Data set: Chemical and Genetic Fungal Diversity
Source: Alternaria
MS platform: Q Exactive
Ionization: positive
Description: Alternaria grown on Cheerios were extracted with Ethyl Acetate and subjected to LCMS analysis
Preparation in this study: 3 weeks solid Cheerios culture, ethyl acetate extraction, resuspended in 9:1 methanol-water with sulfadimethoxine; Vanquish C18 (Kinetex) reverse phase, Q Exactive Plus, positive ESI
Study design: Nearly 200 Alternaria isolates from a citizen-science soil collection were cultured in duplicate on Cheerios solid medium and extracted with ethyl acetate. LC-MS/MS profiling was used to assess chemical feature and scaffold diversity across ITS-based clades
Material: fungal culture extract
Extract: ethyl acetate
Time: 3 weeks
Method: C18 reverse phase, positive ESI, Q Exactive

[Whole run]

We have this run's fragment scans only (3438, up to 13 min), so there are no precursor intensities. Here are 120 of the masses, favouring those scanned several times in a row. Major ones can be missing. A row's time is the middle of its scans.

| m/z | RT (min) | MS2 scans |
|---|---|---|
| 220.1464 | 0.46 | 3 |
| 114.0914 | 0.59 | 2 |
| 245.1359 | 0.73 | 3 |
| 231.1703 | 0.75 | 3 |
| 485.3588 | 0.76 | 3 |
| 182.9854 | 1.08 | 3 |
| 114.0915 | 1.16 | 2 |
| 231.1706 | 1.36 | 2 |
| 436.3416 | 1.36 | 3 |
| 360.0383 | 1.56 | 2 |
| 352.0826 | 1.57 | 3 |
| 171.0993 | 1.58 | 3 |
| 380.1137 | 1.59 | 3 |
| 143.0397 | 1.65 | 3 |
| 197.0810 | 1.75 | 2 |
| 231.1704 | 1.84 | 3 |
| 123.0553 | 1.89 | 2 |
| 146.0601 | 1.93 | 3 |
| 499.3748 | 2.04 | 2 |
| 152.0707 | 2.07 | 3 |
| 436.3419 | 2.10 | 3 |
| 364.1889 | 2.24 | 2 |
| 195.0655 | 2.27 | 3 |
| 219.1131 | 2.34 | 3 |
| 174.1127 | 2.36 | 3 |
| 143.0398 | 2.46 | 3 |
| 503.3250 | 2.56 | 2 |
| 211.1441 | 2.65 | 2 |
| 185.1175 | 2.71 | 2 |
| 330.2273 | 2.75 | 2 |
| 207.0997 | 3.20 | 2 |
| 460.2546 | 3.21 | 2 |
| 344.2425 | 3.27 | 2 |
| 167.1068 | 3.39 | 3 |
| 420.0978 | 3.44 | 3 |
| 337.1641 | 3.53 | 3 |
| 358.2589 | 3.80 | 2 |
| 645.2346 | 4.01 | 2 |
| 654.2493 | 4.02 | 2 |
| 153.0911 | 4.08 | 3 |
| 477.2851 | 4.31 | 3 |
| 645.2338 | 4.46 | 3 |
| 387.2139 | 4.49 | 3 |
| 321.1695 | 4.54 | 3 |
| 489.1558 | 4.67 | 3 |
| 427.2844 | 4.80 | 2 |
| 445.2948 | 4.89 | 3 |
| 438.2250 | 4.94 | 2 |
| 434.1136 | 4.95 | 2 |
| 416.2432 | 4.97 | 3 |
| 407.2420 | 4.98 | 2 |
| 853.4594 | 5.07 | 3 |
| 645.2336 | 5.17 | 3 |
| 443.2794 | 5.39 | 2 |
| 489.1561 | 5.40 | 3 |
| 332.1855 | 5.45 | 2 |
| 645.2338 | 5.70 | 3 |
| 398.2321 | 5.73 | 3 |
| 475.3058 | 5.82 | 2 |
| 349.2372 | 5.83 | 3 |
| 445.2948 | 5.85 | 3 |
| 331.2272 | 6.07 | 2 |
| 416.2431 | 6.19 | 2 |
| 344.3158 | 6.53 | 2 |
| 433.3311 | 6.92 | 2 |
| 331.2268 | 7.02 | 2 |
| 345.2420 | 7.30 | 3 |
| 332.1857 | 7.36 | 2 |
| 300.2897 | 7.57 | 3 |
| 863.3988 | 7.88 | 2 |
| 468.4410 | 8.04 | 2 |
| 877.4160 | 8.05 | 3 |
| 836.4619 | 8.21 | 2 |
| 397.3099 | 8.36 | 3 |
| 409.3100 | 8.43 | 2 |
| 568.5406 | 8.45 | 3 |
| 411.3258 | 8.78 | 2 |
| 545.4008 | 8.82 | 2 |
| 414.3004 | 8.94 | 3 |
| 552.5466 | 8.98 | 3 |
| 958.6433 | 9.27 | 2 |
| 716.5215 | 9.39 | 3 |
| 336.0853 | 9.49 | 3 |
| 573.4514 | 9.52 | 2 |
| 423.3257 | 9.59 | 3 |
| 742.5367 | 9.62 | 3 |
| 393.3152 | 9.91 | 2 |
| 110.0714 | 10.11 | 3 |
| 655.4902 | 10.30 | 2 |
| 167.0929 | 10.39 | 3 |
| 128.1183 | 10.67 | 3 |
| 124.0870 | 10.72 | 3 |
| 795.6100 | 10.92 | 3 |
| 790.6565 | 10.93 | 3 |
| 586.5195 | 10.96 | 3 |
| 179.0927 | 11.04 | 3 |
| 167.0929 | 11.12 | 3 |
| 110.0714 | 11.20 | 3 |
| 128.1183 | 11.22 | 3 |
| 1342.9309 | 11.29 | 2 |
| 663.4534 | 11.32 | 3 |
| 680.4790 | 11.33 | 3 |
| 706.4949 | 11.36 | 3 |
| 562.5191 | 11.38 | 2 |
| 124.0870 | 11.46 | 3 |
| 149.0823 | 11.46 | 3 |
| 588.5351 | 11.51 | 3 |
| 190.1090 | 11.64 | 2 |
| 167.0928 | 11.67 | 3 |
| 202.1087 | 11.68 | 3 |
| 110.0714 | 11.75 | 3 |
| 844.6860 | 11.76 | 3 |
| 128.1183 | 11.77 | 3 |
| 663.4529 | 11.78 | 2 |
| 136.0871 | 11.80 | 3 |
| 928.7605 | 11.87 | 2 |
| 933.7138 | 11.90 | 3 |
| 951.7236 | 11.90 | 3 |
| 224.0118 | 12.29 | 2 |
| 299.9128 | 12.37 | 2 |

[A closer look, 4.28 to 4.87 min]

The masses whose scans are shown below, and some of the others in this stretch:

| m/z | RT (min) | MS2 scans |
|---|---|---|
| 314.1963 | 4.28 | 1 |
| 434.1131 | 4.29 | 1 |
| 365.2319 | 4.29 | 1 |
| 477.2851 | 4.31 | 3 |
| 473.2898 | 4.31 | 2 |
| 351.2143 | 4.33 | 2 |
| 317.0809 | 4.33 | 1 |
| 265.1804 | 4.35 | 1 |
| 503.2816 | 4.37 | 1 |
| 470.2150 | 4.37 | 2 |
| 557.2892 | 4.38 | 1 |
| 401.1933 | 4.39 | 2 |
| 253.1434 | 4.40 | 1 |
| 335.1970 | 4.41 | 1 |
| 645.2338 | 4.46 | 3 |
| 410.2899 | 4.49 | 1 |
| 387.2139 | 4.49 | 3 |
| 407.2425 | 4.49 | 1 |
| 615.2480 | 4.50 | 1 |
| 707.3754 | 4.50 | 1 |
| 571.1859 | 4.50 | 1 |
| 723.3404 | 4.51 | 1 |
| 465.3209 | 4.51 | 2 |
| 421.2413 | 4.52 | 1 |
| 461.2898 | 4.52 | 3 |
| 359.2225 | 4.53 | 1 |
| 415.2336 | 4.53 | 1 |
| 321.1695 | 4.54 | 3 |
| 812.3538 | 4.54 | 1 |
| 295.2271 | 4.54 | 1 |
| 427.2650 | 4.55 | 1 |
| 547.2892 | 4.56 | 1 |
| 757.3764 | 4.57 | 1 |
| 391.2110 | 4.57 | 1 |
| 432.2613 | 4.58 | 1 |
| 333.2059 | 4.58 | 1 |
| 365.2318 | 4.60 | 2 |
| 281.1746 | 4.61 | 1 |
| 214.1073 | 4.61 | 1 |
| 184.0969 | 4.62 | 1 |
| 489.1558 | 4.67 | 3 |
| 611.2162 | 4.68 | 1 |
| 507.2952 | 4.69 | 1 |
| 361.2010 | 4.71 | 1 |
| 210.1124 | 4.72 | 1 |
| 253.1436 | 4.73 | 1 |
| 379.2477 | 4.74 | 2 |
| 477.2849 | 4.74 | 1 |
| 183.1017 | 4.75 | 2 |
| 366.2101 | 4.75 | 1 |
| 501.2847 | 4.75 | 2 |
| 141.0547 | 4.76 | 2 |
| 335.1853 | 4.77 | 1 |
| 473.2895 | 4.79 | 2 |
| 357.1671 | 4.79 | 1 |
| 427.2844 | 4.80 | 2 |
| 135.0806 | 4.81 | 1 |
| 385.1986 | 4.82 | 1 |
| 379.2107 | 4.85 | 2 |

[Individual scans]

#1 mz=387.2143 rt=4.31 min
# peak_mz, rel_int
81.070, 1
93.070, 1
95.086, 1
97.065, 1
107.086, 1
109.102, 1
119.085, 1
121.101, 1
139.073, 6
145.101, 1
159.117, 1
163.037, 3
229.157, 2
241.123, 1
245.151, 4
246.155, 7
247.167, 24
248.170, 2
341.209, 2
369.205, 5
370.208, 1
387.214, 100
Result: C21H32NaO5+; most likely C21H32O5 as [M+Na]+. No structure assigned. This scan alone may not settle the call. Estimated probability 0.91.
Peaks: 81.070: C6H9+ | 93.070: C7H9+ | 95.086: C7H11+ | 107.086: C8H11+ | 109.102: C8H13+ | 139.073: C6H12NaO2+ | 145.101: C11H13+ | 163.037: C7H8NaO3+ | 229.157: C14H22NaO+ | 245.151: C14H22NaO2+ | 247.167: C14H24NaO2+ | 341.209: C20H30NaO3+ loss of CH2O2 | 387.214: C21H32NaO5+ (precursor)

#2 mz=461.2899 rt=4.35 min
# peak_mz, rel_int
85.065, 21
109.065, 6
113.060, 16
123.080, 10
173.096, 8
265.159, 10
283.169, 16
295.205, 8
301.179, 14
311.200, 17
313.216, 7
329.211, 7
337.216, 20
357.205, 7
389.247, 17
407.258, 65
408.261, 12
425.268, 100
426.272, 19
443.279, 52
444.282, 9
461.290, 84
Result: The ion is C27H41O6+. Estimated probability 0.98. Class: Steroids and steroid derivatives.
Peaks: 85.065: C5H9O+ | 109.065: C7H9O+ | 113.060: C6H9O2+ | 123.080: C8H11O+ | 173.096: C12H13O+ | 283.169: C19H23O2+ | 295.205: C21H27O+ | 301.179: C19H25O3+ | 311.200: C21H27O2+ | 313.216: C21H29O2+ | 329.211: C21H29O3+ | 357.205: C22H29O4+ | 389.247: C27H33O2+ | 407.258: C27H35O3+ loss of 3 H2O | 425.268: C27H37O4+ loss of 2 H2O | 443.279: C27H39O5+ loss of H2O | 461.290: C27H41O6+ (precursor)

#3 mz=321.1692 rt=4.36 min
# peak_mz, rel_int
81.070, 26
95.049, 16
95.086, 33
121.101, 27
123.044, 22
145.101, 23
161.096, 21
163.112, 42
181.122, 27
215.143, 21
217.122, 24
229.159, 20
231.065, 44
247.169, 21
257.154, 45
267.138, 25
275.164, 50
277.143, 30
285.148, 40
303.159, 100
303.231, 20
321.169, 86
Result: C18H25O5+; most likely C18H24O5 as [M+H]+. No structure assigned. Estimated probability 0.91.
Peaks: 81.070: C6H9+ | 95.049: C6H7O+ | 95.086: C7H11+ | 123.044: C7H7O2+ | 145.101: C11H13+ | 161.096: C11H13O+ | 163.112: C11H15O+ | 181.122: C11H17O2+ | 215.143: C15H19O+ | 217.122: C14H17O2+ | 229.159: C16H21O+ loss of C2H4O4 | 247.169: C16H23O2+ loss of C2H2O3 | 257.154: C17H21O2+ loss of CH2O2 + H2O | 267.138: C18H19O2+ loss of 3 H2O | 275.164: C17H23O3+ loss of CH2O2 | 277.143: C16H21O4+ loss of C2H4O | 285.148: C18H21O3+ loss of 2 H2O | 303.159: C18H23O4+ loss of H2O | 321.169: C18H25O5+ (precursor)

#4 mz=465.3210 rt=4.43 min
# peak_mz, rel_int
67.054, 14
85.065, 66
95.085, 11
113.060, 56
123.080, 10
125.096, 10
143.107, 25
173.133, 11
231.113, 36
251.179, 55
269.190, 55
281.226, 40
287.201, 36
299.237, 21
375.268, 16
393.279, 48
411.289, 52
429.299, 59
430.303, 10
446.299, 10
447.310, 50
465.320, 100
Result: The ion is C27H45O6+. Estimated probability 0.99.
Peaks: 67.054: C5H7+ | 85.065: C5H9O+ | 95.085: C7H11+ | 113.060: C6H9O2+ | 123.080: C8H11O+ | 125.096: C8H13O+ | 143.107: C8H15O2+ | 173.133: C13H17+ | 251.179: C19H23+ | 287.201: C19H27O2+ | 299.237: C21H31O+ | 375.268: C27H35O+ | 393.279: C27H37O2+ | 411.289: C27H39O3+ loss of 3 H2O | 429.299: C27H41O4+ loss of 2 H2O | 447.310: C27H43O5+ loss of H2O | 465.320: C27H45O6+ (precursor)

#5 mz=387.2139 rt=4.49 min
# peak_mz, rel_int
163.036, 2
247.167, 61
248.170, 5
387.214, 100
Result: C21H32NaO5+; most likely C21H32O5 as [M+Na]+. No structure assigned. Estimated probability 0.98.
Peaks: 247.167: C14H24NaO2+ | 387.214: C21H32NaO5+ (precursor)
Candidates for C21H32O5 [M+Na]+, with the chance of each: Talarolutin B, CC1CC(=O)C2=C(O1)OC1(C)CCC3C(C)(C)C(O)CC(O)C3(C)C1C2, p=0.22 | Tricycloalternarene 6a, CC(CCC(O)C(C)(C)O)C1=CCC2(C)OC3=C(CC12)C(=O)CCC3O, p=0.11 | Tricycloalternarene E, CC(CO)CCCC(C)C1=CCC2(C)OC3=C(CC12O)C(=O)C(O)CC3, p=0.11 | Tricycloalternarene 6b, CC(CCC(O)C(C)(C)O)C1=CCC2(C)OC3=C(CC12)C(=O)C(O)CC3, p=0.08 | other, p=0.48

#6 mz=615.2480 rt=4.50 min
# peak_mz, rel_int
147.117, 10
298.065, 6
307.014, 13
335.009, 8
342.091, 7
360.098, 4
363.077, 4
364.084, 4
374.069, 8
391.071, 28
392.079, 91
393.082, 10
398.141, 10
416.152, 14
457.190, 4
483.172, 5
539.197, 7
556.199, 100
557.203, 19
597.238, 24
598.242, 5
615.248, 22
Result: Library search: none. Candidate ion formulas, none certain: C30H39N4O8S+ 0.23; C38H35N2O6+ 0.17. Neutral losses: H2O to 597.238. Fragments with one fitting formula: 147.117 C11H15+.

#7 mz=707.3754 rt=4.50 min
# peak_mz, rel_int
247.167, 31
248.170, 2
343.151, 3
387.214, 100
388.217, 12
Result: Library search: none. Candidate ion formulas, none certain: C39H56NaO10+ 0.17.

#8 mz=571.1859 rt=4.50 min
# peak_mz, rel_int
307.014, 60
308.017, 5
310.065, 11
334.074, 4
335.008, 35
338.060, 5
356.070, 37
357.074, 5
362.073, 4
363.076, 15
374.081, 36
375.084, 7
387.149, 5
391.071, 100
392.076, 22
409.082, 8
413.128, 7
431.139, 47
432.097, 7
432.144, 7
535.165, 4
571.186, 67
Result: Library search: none. Candidate ion formulas, none certain: C27H31N4O8S+ 0.10.

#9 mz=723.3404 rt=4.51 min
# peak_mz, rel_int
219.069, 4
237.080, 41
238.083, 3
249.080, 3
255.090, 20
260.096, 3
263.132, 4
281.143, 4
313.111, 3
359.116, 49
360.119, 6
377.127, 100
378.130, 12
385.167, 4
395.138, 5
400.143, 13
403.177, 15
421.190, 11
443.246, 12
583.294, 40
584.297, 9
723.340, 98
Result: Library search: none. Candidate ion formulas, none certain: C37H55O12S+ 0.17.

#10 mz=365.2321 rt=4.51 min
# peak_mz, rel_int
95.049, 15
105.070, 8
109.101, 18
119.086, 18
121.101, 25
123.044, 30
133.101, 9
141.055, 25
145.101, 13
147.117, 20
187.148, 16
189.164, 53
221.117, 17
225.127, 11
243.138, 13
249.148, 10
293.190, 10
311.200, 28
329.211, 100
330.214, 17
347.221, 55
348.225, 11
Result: The ion is C21H33O5+. Estimated probability 1.00.
Peaks: 95.049: C6H7O+ | 105.070: C8H9+ | 109.101: C8H13+ | 119.086: C9H11+ | 123.044: C7H7O2+ | 133.101: C10H13+ | 141.055: C7H9O3+ | 145.101: C11H13+ | 147.117: C11H15+ | 187.148: C14H19+ | 189.164: C14H21+ | 221.117: C13H17O3+ | 249.148: C15H21O3+ | 293.190: C21H25O+ | 311.200: C21H27O2+ loss of 3 H2O | 329.211: C21H29O3+ loss of 2 H2O | 347.221: C21H31O4+ loss of H2O

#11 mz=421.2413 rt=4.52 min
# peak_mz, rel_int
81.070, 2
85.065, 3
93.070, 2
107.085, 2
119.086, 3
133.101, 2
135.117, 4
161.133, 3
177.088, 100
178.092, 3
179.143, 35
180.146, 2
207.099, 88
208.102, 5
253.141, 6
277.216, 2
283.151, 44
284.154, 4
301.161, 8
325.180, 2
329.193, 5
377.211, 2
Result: [M+H]+ of C16H32N6O7, probably COCOCN(COC)c1nc(N(COC)COC)nc(N(COC)COC)n1. Estimated probability 0.74. Class: Organonitrogen compounds.
Peaks: 135.117: C10H15+ | 177.088: C7H9N6+ | 179.143: C12H19O+ | 207.099: C8H11N6O+ | 301.161: C11H21N6O4+ | 329.193: C13H25N6O4+ loss of C3H8O3
Candidates for C16H32N6O7 [M+H]+, with the chance of each: COCOCN(COC)c1nc(N(COC)COC)nc(N(COC)COC)n1, p=0.74 | other, p=0.26

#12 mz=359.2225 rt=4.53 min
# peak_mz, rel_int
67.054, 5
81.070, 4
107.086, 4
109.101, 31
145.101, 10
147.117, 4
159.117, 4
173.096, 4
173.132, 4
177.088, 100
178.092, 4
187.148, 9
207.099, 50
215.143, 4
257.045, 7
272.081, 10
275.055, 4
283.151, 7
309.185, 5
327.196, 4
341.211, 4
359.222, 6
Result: The ion is C22H31O4+. Much of the strong signal is not assigned to this ion.

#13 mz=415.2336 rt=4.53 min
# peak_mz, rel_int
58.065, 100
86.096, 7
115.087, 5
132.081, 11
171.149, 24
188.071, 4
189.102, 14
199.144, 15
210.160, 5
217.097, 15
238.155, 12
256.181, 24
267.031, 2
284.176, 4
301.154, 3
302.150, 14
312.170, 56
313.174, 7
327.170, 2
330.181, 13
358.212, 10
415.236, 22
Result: Neutral formula C22H30N4O4 ([M+H]+); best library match Tentoxin, SMILES CC(C)CC1NC(=O)C(C)N(C)C(=O)CNC(=O)C(=Cc2ccccc2)N(C)C1=O. Stereochemistry is not determined. Belongs to Carboxylic acids and derivatives.
Peaks: 58.065: C3H8N+ | 86.096: C5H12N+ | 115.087: C5H11N2O+ | 132.081: C9H10N+ | 171.149: C9H19N2O+ | 188.071: C11H10NO2+ | 189.102: C11H13N2O+ | 199.144: C10H19N2O2+ | 210.160: C11H20N3O+ | 217.097: C12H13N2O2+ | 238.155: C12H20N3O2+ | 256.181: C16H22N3+ | 284.176: C17H22N3O+ | 301.154: C17H21N2O3+ | 302.150: C16H20N3O3+ | 312.170: C18H22N3O2+ | 327.170: C19H23N2O3+ loss of C3H8N2O | 330.181: C18H24N3O3+ loss of C4H7NO | 358.212: C20H28N3O3+ loss of C2H3NO | 415.236: C22H31N4O4+ (precursor)

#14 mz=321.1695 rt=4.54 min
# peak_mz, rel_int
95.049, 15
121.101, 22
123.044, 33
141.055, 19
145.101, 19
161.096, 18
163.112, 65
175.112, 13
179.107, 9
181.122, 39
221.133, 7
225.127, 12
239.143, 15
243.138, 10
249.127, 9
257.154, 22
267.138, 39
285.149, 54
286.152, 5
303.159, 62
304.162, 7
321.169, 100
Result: C18H25O5+; most likely C18H24O5 as [M+H]+. No structure assigned. Estimated probability 0.97.
Peaks: 95.049: C6H7O+ | 123.044: C7H7O2+ | 141.055: C7H9O3+ | 145.101: C11H13+ | 161.096: C11H13O+ | 163.112: C11H15O+ | 175.112: C12H15O+ | 179.107: C11H15O2+ | 181.122: C11H17O2+ | 221.133: C17H17+ | 225.127: C16H17O+ | 239.143: C17H19O+ | 243.138: C16H19O2+ loss of C2H6O3 | 249.127: C18H17O+ | 257.154: C17H21O2+ loss of CH2O2 + H2O | 267.138: C18H19O2+ loss of 3 H2O | 285.149: C18H21O3+ loss of 2 H2O | 303.159: C18H23O4+ loss of H2O | 321.169: C18H25O5+ (precursor)
Candidates for C18H24O5 [M+H]+, with the chance of each: CC12CCC3C(CCC4(O)C(O)C(=O)C=CC34O)C1CCC2=O, p=0.04 | Tricycloalternarene L, CC(CCC(=O)O)C1=CCC2(C)OC3=C(CC12)C(=O)CCC3O, p=0.03 | Tricycloalternarene a, CC(CCC(=O)O)C1=CCC2(C)OC3=C(CC12)C(=O)C(O)CC3, p=0.03 | other, p=0.90

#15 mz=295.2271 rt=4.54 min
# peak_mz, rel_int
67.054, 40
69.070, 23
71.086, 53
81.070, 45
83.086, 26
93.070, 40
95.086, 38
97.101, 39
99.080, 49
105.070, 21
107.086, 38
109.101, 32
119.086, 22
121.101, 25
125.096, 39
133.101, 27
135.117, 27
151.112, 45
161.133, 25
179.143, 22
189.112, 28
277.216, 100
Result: Tentatively the lipid FA 18:3;O (C18H30O3, [M+H]+). Estimated probability 0.54.
Peaks: 67.054: C5H7+ | 69.070: C5H9+ | 71.086: C5H11+ | 81.070: C6H9+ | 83.086: C6H11+ | 93.070: C7H9+ | 95.086: C7H11+ | 97.101: C7H13+ | 99.080: C6H11O+ | 105.070: C8H9+ | 107.086: C8H11+ | 109.101: C8H13+ | 119.086: C9H11+ | 125.096: C8H13O+ | 133.101: C10H13+ | 135.117: C10H15+ | 151.112: C10H15O+ | 161.133: C12H17+ | 179.143: C12H19O+ | 277.216: C18H29O2+ loss of H2O

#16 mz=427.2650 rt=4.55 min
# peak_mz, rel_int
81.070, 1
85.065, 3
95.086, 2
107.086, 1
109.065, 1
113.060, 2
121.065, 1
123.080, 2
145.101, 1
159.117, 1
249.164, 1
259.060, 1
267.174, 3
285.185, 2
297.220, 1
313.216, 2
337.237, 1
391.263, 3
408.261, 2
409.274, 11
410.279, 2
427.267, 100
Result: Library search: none. Formula: undetermined. Fragments with one fitting formula: 159.117 C12H15+, 145.101 C11H13+, 123.080 C8H11O+, 121.065 C8H9O+, 113.060 C6H9O2+, 109.065 C7H9O+, 107.086 C8H11+, 95.086 C7H11+, 85.065 C5H9O+, 81.070 C6H9+.

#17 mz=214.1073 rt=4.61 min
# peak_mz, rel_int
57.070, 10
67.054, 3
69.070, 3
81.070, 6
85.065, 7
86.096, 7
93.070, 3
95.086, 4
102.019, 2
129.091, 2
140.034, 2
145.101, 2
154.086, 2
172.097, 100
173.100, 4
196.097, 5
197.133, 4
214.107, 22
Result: The ion is C10H16NO4+. Estimated probability 1.00.
Peaks: 57.070: C4H9+ | 81.070: C6H9+ | 85.065: C5H9O+ | 86.096: C5H12N+ | 95.086: C7H11+ | 172.097: C8H14NO3+ loss of C2H2O | 196.097: C10H14NO3+ loss of H2O | 214.107: C10H16NO4+ (precursor)

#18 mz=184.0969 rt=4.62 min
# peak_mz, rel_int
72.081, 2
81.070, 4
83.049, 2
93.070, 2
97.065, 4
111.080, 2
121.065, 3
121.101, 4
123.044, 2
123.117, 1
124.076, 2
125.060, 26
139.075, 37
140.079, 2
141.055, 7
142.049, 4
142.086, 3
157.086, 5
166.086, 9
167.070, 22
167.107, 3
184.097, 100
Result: C9H14NO3+; most likely C9H13NO3 as [M+H]+. No structure assigned. Estimated probability 0.91.
Peaks: 72.081: C4H10N+ | 81.070: C6H9+ | 83.049: C5H7O+ | 93.070: C7H9+ loss of C2H5NO3 | 97.065: C6H9O+ loss of C3H5NO2 | 111.080: C7H11O+ loss of C2H3NO2 | 121.065: C8H9O+ loss of CH5NO2 | 123.044: C7H7O2+ loss of C2H7NO | 124.076: C7H10NO+ loss of C2H4O2 | 125.060: C7H9O2+ loss of C2H5NO | 139.075: C8H11O2+ loss of CH3NO | 141.055: C7H9O3+ loss of C2H5N | 142.049: C6H8NO3+ loss of C3H6 | 142.086: C7H12NO2+ loss of C2H2O | 157.086: C8H13O3+ loss of HCN | 166.086: C9H12NO2+ loss of H2O | 167.070: C9H11O3+ loss of NH3 | 184.097: C9H14NO3+ (precursor)
Candidates for C9H13NO3 [M+H]+, with the chance of each: 3-Aipta, CC(=O)C1=C(O)C(C(C)C)NC1=O, p=0.15 | other, p=0.85

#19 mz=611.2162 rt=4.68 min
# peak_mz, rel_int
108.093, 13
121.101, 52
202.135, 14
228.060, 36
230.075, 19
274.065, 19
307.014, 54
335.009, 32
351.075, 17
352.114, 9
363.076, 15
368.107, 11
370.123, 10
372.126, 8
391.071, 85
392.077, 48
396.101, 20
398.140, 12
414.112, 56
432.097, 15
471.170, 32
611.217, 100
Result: The ion is best explained as C31H28FN8O5+.
Peaks: 108.093: C3H11FN3+ | 202.135: C9H17FN3O+ | 228.060: C6H8N6O4+• | 230.075: C6H10N6O4+• | 351.075: C15H8FN8O2+ | 352.114: C24H15FNO+ | 372.126: C21H15FN5O+ | 432.097: C26H14N3O4+ | 471.170: C24H20FN8O2+ | 611.217: C31H28FN8O5+ (precursor)

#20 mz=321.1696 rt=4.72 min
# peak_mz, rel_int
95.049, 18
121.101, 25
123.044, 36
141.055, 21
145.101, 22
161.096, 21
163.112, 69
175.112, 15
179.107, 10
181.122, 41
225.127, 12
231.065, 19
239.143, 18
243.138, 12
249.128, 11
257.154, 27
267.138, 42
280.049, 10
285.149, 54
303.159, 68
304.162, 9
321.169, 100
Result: C18H25O5+; most likely C18H24O5 as [M+H]+. No structure assigned. Estimated probability 0.97.
Peaks: 95.049: C6H7O+ | 123.044: C7H7O2+ | 141.055: C7H9O3+ | 145.101: C11H13+ | 161.096: C11H13O+ | 163.112: C11H15O+ | 175.112: C12H15O+ | 179.107: C11H15O2+ | 181.122: C11H17O2+ | 225.127: C16H17O+ | 239.143: C17H19O+ | 243.138: C16H19O2+ loss of C2H6O3 | 249.128: C18H17O+ | 257.154: C17H21O2+ loss of CH2O2 + H2O | 267.138: C18H19O2+ loss of 3 H2O | 285.149: C18H21O3+ loss of 2 H2O | 303.159: C18H23O4+ loss of H2O | 321.169: C18H25O5+ (precursor)
Candidates for C18H24O5 [M+H]+, with the chance of each: CC12CCC3C(CCC4(O)C(O)C(=O)C=CC34O)C1CCC2=O, p=0.04 | Tricycloalternarene L, CC(CCC(=O)O)C1=CCC2(C)OC3=C(CC12)C(=O)CCC3O, p=0.03 | Tricycloalternarene a, CC(CCC(=O)O)C1=CCC2(C)OC3=C(CC12)C(=O)C(O)CC3, p=0.03 | other, p=0.90

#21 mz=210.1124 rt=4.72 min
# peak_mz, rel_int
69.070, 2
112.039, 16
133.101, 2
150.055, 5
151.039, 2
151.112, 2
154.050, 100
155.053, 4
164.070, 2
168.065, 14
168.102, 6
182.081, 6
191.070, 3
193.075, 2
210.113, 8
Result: The ion is C11H16NO3+. Estimated probability 1.00.
Peaks: 112.039: C5H6NO2+ loss of C6H10O | 150.055: C8H8NO2+ loss of C3H8O | 154.050: C7H8NO3+ loss of C4H8 | 168.065: C8H10NO3+ loss of C3H6 | 168.102: C9H14NO2+ loss of C2H2O | 182.081: C9H12NO3+ loss of C2H4 | 210.113: C11H16NO3+ (precursor)

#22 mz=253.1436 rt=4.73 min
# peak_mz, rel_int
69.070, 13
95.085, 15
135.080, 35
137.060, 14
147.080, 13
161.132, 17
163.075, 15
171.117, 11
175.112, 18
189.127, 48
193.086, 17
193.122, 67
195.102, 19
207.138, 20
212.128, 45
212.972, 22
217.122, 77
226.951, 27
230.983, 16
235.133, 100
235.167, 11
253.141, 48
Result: C14H21O4+; most likely C14H20O4 as [M+H]+. No structure assigned. Estimated probability 0.91.
Peaks: 69.070: C5H9+ | 95.085: C7H11+ | 135.080: C9H11O+ | 137.060: C8H9O2+ | 147.080: C10H11O+ | 161.132: C12H17+ loss of C2H4O4 | 163.075: C10H11O2+ loss of C4H10O2 | 171.117: C13H15+ | 175.112: C12H15O+ loss of C2H6O3 | 189.127: C13H17O+ loss of CH2O2 + H2O | 193.086: C11H13O3+ loss of C3H8O | 193.122: C12H17O2+ loss of C2H4O2 | 195.102: C11H15O3+ loss of C3H6O | 207.138: C13H19O2+ loss of CH2O2 | 217.122: C14H17O2+ loss of 2 H2O | 235.133: C14H19O3+ loss of H2O | 253.141: C14H21O4+ (precursor)

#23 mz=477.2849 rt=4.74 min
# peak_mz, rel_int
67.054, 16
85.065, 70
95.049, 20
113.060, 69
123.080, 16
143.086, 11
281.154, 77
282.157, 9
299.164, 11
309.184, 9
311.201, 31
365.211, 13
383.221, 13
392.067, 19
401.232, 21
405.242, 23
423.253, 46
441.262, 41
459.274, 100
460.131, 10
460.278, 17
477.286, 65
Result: The ion is C27H41O7+. Estimated probability 0.99.
Peaks: 67.054: C5H7+ | 85.065: C5H9O+ | 95.049: C6H7O+ | 113.060: C6H9O2+ | 123.080: C8H11O+ | 143.086: C11H11+ | 299.164: C19H23O3+ | 311.201: C21H27O2+ | 365.211: C24H29O3+ | 383.221: C24H31O4+ | 401.232: C24H33O5+ loss of C3H8O2 | 405.242: C27H33O3+ | 423.253: C27H35O4+ loss of 3 H2O | 459.274: C27H39O6+ loss of H2O | 477.286: C27H41O7+ (precursor)

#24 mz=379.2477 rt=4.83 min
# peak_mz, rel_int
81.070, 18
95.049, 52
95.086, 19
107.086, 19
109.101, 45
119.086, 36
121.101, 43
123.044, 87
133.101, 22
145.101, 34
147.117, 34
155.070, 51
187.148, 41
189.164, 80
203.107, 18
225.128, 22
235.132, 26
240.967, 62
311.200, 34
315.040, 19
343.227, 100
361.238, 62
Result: The ion is C22H35O5+. Estimated probability 1.00. Class: Prenol lipids.
Peaks: 81.070: C6H9+ | 95.049: C6H7O+ | 95.086: C7H11+ | 107.086: C8H11+ | 109.101: C8H13+ | 119.086: C9H11+ | 123.044: C7H7O2+ | 133.101: C10H13+ | 145.101: C11H13+ | 147.117: C11H15+ | 155.070: C8H11O3+ | 187.148: C14H19+ | 189.164: C14H21+ | 203.107: C13H15O2+ | 235.132: C14H19O3+ | 311.200: C21H27O2+ | 343.227: C22H31O3+ loss of 2 H2O | 361.238: C22H33O4+ loss of H2O

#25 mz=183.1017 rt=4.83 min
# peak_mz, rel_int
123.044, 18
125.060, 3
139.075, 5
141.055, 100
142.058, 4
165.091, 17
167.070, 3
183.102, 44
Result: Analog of 2-Methyl-5-(prop-1-en-2-yl)cyclohex-3-enone (C=C(C)C1C=CC(C)C(=O)C1); mass difference +31.9898, +O2. Formula C10H14O3, [M+H]+. Most simply two more oxygens, position undetermined. The formula is firmer than the structure.
Peaks: 123.044: C7H7O2+ loss of C3H8O | 125.060: C7H9O2+ loss of C3H6O | 139.075: C8H11O2+ loss of C2H4O | 141.055: C7H9O3+ loss of C3H6 | 165.091: C10H13O2+ loss of H2O | 183.102: C10H15O3+ (precursor)

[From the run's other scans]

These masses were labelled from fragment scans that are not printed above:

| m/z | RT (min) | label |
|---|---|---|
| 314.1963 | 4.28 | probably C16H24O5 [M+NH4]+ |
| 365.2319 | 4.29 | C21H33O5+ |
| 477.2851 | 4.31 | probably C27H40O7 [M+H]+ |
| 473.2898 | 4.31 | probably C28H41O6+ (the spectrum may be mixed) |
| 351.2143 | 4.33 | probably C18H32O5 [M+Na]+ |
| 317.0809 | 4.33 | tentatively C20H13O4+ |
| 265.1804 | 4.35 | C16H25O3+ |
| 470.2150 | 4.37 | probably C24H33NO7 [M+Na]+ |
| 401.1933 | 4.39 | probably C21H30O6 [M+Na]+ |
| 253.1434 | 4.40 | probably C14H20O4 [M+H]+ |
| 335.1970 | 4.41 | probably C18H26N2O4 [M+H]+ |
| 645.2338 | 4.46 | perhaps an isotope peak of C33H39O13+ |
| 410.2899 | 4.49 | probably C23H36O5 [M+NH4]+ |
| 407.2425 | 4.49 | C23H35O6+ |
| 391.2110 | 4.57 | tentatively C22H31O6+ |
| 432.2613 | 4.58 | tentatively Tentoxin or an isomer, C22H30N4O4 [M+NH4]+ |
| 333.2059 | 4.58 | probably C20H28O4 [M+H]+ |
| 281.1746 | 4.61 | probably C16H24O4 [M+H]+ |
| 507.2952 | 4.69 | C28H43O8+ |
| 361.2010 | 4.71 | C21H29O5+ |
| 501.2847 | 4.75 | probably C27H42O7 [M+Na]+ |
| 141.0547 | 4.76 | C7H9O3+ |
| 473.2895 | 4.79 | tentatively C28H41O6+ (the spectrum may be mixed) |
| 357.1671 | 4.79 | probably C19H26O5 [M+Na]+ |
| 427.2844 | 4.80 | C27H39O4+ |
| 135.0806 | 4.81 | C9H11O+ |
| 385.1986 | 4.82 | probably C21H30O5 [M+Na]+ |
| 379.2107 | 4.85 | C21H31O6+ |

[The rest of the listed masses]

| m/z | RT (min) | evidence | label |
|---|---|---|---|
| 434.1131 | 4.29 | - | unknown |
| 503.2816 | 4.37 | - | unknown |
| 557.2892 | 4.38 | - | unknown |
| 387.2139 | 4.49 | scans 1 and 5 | probably C21H32O5 [M+Na]+ |
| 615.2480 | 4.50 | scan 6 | unknown |
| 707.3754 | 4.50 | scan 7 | unknown |
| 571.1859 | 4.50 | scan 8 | unknown |
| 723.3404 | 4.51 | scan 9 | unknown |
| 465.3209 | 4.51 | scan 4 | C27H45O6+ |
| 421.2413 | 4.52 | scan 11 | likely COCOCN(COC)c1nc(N(COC)COC)nc(N(COC)COC)n1, C16H32N6O7 [M+H]+, usually a lab contaminant |
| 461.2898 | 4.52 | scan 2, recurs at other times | C27H41O6+ (perhaps background, or a peak's tail) |
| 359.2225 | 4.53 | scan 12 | probably C22H31O4+ (the spectrum may be mixed) |
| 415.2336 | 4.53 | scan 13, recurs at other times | putatively Tentoxin or an isomer, C22H30N4O4 [M+H]+ (perhaps background, or a peak's tail) |
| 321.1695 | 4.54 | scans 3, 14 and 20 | probably C18H24O5 [M+H]+ |
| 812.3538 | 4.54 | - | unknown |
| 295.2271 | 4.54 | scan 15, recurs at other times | tentatively FA 18:3;O, C18H30O3 [M+H]+ (perhaps background, or a peak's tail) |
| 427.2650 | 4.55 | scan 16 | unknown |
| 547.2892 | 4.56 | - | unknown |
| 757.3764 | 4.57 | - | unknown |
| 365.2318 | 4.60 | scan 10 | C21H33O5+ |
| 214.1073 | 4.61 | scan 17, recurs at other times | C10H16NO4+ (perhaps background, or a peak's tail) |
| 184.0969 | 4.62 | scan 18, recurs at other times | probably C9H13NO3 [M+H]+ (perhaps background, or a peak's tail) |
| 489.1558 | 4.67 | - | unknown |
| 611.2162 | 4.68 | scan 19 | C31H28FN8O5+ |
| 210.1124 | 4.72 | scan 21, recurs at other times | C11H16NO3+ (perhaps background, or a peak's tail) |
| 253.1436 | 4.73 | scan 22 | probably C14H20O4 [M+H]+ |
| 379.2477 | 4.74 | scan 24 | C22H35O5+ |
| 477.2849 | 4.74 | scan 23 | C27H41O7+ |
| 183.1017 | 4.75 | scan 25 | probably C10H14O3 [M+H]+ |
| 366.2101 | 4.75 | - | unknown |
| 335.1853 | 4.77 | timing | probably [M+H]+ of the molecule that gives 357.1671 (C19H26O5) |

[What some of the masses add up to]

- At 4.79 min, 2 masses probably come from one molecule, C19H26O5: 357.1671 [M+Na]+ and 335.1853 [M+H]+.